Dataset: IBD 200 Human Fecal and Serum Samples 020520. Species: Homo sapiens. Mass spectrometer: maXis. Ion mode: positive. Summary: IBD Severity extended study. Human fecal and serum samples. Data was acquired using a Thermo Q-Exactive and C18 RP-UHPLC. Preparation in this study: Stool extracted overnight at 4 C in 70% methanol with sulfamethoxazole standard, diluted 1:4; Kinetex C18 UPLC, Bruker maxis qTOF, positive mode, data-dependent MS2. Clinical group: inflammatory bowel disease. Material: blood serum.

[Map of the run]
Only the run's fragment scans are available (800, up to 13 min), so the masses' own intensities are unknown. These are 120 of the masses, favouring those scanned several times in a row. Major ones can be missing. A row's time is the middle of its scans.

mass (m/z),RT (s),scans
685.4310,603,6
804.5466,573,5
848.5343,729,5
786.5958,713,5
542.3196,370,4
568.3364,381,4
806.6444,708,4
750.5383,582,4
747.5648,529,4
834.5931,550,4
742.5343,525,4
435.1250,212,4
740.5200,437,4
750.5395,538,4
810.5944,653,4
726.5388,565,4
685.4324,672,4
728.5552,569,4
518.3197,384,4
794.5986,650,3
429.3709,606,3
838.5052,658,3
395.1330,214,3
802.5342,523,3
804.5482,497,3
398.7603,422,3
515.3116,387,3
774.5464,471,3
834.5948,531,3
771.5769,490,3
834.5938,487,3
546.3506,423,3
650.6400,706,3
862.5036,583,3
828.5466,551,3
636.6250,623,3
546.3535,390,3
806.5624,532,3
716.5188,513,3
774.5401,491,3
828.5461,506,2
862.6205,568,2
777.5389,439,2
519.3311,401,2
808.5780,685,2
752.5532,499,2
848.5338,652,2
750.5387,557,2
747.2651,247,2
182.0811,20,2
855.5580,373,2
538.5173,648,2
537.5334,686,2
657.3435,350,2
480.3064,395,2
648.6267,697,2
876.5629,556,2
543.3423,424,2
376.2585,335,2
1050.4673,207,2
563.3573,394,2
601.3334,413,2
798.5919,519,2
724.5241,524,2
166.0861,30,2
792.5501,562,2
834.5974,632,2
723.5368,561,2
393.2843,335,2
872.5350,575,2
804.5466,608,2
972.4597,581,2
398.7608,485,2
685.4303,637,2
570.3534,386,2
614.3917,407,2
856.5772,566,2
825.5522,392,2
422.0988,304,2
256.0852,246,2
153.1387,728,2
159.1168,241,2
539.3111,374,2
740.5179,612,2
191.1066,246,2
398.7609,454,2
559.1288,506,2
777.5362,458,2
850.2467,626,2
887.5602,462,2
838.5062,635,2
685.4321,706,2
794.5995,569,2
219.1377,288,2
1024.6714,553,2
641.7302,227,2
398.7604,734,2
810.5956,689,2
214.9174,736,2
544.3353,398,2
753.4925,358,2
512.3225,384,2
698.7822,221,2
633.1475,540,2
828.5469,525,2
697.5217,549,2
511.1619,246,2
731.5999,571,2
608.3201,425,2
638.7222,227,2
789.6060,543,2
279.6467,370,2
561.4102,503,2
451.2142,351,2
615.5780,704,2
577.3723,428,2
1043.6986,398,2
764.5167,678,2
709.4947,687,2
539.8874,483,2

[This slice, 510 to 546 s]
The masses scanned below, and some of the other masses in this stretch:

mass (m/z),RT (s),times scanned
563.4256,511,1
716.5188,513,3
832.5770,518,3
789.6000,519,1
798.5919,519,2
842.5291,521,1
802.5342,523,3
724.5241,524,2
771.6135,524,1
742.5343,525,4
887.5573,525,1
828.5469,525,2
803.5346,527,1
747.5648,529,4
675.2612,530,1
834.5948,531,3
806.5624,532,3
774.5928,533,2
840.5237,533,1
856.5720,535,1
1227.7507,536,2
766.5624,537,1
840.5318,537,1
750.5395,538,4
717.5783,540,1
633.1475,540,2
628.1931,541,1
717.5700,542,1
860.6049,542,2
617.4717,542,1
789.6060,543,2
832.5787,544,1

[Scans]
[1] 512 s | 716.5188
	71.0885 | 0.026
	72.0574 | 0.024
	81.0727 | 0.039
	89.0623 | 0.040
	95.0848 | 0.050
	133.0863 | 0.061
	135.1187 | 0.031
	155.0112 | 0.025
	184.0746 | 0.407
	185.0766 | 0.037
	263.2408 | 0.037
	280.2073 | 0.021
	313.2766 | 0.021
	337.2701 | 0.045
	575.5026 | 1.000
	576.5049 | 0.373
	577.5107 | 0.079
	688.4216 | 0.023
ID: Ion formula C39H75NO8P+; adduct and structure open.

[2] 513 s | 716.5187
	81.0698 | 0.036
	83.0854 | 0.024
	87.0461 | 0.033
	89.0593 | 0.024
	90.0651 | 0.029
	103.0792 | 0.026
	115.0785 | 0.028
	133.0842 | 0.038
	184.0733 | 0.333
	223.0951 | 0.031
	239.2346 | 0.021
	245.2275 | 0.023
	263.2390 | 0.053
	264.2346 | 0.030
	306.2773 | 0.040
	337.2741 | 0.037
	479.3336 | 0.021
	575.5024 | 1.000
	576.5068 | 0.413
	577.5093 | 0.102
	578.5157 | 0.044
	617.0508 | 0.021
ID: Ion formula C39H75NO8P+; adduct and structure open.

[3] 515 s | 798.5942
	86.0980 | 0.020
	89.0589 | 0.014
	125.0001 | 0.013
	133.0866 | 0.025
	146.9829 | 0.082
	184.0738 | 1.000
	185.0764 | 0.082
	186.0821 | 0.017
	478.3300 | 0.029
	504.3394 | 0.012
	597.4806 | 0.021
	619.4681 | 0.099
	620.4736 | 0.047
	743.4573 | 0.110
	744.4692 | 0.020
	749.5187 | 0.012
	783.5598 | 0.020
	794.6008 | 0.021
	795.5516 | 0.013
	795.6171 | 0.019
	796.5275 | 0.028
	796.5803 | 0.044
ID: Best ion formula, uncertain: C45H85NO8P+.

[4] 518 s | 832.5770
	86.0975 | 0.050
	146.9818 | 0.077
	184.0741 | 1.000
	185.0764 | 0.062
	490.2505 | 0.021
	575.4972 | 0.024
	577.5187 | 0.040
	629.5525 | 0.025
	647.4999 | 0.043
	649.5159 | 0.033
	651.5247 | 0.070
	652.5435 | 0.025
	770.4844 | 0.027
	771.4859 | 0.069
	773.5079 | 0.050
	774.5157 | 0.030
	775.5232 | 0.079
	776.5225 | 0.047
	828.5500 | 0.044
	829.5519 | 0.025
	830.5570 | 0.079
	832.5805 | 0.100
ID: Likely formula C48H82NO8P ([M+H]+, ion C48H83NO8P+). Likely class: Glycerophospholipids.

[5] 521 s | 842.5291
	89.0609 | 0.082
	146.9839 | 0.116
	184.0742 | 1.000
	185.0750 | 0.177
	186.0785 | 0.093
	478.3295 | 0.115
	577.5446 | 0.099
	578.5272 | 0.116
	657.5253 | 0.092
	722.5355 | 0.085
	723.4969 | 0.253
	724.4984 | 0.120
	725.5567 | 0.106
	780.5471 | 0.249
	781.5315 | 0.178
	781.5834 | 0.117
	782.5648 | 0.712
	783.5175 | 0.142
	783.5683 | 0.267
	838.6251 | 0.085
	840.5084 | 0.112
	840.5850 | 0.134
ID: Assigned product ions: 723.4969 C41H72O8P+, 478.3295 C24H49NO6P+. Tentatively the lipid PC 40:9;O2 (C48H78NO10P, [M+H-H2O]+).

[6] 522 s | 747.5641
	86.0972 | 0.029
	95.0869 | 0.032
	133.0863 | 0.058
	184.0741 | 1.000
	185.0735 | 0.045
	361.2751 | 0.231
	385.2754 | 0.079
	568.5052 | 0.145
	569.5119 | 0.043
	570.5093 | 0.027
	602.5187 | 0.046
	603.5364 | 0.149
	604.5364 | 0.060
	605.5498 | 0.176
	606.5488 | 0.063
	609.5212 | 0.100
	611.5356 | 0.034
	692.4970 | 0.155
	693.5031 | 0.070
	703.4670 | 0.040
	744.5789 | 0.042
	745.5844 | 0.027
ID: Ranked ion formulas (unconfirmed): C40H80N2O8P+, score 0.12. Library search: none.

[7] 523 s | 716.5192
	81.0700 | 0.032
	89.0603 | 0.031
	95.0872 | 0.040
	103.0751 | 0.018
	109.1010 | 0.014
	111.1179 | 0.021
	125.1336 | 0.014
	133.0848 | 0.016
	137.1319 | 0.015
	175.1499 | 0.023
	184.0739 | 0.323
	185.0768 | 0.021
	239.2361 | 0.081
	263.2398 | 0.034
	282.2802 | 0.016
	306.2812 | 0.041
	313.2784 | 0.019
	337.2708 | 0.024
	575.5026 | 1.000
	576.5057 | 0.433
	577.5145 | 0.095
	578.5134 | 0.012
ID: Ion formula C39H75NO8P+; adduct and structure open.

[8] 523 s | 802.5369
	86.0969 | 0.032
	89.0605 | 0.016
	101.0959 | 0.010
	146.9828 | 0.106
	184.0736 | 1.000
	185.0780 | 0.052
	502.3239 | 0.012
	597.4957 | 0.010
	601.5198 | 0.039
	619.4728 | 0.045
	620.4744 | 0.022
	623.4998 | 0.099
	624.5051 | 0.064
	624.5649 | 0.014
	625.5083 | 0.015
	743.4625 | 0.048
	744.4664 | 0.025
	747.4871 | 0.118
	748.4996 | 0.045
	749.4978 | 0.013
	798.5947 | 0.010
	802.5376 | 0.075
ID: Probably PC 38:8, C46H76NO8P, as [M+H]+.

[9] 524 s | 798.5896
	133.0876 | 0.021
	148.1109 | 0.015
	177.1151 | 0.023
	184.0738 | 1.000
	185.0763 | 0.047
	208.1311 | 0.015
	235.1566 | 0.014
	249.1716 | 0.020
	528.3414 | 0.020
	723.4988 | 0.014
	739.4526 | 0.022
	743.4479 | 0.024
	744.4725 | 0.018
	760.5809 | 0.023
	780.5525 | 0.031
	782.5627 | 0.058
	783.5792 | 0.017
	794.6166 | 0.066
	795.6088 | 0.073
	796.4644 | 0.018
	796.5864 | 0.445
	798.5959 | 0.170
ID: Best ion formula, uncertain: C45H83NO8P+.

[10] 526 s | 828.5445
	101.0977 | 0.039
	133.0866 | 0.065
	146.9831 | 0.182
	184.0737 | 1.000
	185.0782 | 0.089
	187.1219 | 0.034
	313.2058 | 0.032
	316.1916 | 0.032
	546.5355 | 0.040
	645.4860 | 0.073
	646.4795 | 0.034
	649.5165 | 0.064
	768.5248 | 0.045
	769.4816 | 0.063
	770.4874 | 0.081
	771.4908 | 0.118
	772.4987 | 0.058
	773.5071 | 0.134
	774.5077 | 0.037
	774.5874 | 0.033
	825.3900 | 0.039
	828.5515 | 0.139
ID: Best ion formula, uncertain: C46H80NNaO8P+. This scan alone may not settle the call.

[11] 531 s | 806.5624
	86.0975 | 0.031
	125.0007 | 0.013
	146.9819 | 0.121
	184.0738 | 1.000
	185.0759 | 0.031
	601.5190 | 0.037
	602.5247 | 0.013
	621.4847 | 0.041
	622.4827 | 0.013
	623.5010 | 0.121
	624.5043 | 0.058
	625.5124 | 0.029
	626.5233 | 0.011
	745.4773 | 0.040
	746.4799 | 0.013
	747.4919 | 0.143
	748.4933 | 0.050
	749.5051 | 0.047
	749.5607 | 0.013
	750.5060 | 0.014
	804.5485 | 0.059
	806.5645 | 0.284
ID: Likely formula C46H80NO8P ([M+H]+, ion C46H81NO8P+). Likely class: Glycerophospholipids.

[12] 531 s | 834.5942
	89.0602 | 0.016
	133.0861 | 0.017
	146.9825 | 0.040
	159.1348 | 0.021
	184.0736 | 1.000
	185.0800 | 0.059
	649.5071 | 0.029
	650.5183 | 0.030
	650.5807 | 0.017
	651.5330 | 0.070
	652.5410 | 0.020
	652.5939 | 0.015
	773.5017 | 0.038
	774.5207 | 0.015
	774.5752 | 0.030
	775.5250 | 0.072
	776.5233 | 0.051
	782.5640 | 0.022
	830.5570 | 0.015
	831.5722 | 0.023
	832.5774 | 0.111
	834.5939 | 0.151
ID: [M+H]+ of PC 40:6, C48H84NO8P.

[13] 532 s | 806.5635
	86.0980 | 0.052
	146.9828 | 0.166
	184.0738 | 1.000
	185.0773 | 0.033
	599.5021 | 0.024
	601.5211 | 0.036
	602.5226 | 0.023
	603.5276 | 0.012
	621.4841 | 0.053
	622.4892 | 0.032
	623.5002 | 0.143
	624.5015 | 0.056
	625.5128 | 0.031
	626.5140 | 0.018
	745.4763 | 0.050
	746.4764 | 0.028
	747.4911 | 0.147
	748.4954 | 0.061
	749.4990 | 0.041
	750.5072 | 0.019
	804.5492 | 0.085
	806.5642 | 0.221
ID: Likely formula C46H80NO8P ([M+H]+, ion C46H81NO8P+). Likely class: Glycerophospholipids.

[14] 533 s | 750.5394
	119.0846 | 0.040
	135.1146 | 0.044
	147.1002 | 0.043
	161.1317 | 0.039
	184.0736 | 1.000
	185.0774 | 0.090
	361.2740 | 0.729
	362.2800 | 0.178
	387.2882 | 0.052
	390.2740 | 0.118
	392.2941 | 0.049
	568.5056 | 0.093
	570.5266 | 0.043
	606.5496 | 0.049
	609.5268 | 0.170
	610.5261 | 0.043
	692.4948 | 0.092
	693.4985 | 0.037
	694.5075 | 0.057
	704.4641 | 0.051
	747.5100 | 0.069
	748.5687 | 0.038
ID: Assigned ions: 606.5496 C38H72NO4+, 361.2740 C23H37O3+. Ion formula C43H77NO7P+; adduct and structure open. Likely class: Glycerophospholipids.

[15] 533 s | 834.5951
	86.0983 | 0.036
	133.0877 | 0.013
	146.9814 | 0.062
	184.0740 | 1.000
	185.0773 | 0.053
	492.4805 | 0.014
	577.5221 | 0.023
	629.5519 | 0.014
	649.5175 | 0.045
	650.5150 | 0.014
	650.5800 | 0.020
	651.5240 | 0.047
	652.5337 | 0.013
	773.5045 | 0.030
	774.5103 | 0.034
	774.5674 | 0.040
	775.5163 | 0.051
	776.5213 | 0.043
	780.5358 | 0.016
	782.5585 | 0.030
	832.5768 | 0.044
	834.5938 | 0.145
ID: [M+H]+ of PC 40:6, C48H84NO8P.

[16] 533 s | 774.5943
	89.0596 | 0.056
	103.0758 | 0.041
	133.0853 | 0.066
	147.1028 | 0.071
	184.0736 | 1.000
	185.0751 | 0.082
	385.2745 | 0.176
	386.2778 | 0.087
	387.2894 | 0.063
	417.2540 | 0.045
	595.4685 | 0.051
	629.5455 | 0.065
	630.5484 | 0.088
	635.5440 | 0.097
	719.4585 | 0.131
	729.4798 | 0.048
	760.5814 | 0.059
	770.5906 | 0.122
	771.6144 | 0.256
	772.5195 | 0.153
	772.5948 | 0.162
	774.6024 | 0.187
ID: Assigned ions: 630.5484 C40H72NO4+, 387.2894 C25H39O3+, 147.1028 C7H15O3+. PC 35:1, C43H84NO8P, [M+H]+; phosphatidylcholine by its class-specific fragments.

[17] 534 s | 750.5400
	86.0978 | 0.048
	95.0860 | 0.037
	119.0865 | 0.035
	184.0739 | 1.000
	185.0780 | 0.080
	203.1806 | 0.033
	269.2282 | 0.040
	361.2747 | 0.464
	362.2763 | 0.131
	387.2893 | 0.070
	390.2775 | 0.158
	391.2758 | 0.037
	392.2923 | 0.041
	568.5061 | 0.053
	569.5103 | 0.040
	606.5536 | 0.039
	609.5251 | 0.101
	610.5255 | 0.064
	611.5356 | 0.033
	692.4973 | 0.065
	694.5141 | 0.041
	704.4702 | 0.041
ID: Assigned ions: 610.5255 C40H68NO3+, 390.2775 C20H41NO4P+, 361.2747 C23H37O3+. Ion formula C43H77NO7P+; adduct and structure open. Likely class: Glycerophospholipids.

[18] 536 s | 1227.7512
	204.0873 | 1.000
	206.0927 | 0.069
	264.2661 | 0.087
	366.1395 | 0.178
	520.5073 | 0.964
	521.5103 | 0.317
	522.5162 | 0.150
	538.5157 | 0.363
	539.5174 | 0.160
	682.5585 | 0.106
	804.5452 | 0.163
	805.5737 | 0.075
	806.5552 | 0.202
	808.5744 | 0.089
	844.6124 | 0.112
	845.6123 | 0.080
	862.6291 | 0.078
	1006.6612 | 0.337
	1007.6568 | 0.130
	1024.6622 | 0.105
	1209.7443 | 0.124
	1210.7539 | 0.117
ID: Likely formula C60H110N2O23 ([M+H]+, ion C60H111N2O23+).

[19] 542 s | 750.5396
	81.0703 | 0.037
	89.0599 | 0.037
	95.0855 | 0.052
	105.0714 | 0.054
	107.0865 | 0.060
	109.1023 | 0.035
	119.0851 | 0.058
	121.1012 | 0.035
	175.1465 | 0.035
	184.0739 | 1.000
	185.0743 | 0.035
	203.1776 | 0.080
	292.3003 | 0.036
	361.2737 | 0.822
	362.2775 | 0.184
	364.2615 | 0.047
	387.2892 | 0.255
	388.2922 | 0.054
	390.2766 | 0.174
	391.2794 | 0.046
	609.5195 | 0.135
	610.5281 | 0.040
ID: Ion formula C43H77NO7P+; adduct and structure open.

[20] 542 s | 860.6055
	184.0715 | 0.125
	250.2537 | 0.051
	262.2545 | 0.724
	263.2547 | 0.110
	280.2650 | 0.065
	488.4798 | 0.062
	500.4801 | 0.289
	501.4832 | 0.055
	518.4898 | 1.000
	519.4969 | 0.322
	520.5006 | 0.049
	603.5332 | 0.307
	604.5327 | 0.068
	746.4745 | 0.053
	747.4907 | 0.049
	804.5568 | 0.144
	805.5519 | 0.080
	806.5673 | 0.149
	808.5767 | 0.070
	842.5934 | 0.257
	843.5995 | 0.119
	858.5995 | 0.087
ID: Ion formula C46H86NO13+; adduct and structure open.

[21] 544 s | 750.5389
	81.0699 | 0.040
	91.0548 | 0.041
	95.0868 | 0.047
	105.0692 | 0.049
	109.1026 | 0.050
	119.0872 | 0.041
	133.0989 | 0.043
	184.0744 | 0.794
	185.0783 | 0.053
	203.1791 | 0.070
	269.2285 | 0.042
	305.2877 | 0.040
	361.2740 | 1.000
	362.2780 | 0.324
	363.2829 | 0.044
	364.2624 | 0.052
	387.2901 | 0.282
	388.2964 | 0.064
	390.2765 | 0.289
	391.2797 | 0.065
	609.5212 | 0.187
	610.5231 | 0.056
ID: Ion formula C43H77NO7P+; adduct and structure open. Likely class: Glycerophospholipids.

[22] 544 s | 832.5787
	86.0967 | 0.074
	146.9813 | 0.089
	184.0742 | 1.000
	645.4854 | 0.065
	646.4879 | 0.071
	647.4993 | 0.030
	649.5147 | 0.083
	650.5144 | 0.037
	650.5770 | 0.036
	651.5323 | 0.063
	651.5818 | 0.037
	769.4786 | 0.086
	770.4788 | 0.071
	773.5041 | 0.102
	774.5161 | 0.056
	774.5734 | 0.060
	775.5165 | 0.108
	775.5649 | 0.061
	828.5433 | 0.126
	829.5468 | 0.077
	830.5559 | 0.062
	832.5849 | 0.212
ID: Assigned product ions: 775.5649 C46H80O7P+, 645.4854 C36H70O7P+, 86.0967 C5H12N+. Likely formula C48H82NO8P ([M+H]+, ion C48H83NO8P+). Likely class: Glycerophospholipids.

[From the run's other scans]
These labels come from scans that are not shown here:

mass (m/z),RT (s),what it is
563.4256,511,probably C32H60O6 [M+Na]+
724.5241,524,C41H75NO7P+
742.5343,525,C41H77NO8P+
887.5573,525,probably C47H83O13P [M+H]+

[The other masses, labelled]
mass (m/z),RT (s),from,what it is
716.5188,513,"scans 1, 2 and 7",probably C39H75NO8P+
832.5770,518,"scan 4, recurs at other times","probably C48H82NO8P [M+H]+ (perhaps background, or a peak's tail)"
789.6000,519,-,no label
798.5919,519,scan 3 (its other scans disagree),tentatively C45H85NO8P+
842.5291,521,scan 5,"tentatively PC 40:9;O2, C48H78NO10P [M+H-H2O]+"
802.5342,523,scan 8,"likely PC 38:8, C46H76NO8P [M+H]+"
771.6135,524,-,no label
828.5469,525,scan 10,tentatively C46H80NNaO8P+
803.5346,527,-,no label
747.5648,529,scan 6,no label
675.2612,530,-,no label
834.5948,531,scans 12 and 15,"PC 40:6, C48H84NO8P [M+H]+"
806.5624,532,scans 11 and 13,probably C46H80NO8P [M+H]+
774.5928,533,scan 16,"PC 35:1, C43H84NO8P [M+H]+"
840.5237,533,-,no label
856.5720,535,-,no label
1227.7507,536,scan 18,probably C60H110N2O23 [M+H]+
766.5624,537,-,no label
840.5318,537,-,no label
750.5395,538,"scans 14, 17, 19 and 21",C43H77NO7P+
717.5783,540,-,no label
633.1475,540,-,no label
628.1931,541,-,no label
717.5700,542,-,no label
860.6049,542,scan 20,probably C46H86NO13+
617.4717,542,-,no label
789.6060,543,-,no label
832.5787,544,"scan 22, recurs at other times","probably C48H82NO8P [M+H]+ (perhaps background, or a peak's tail)"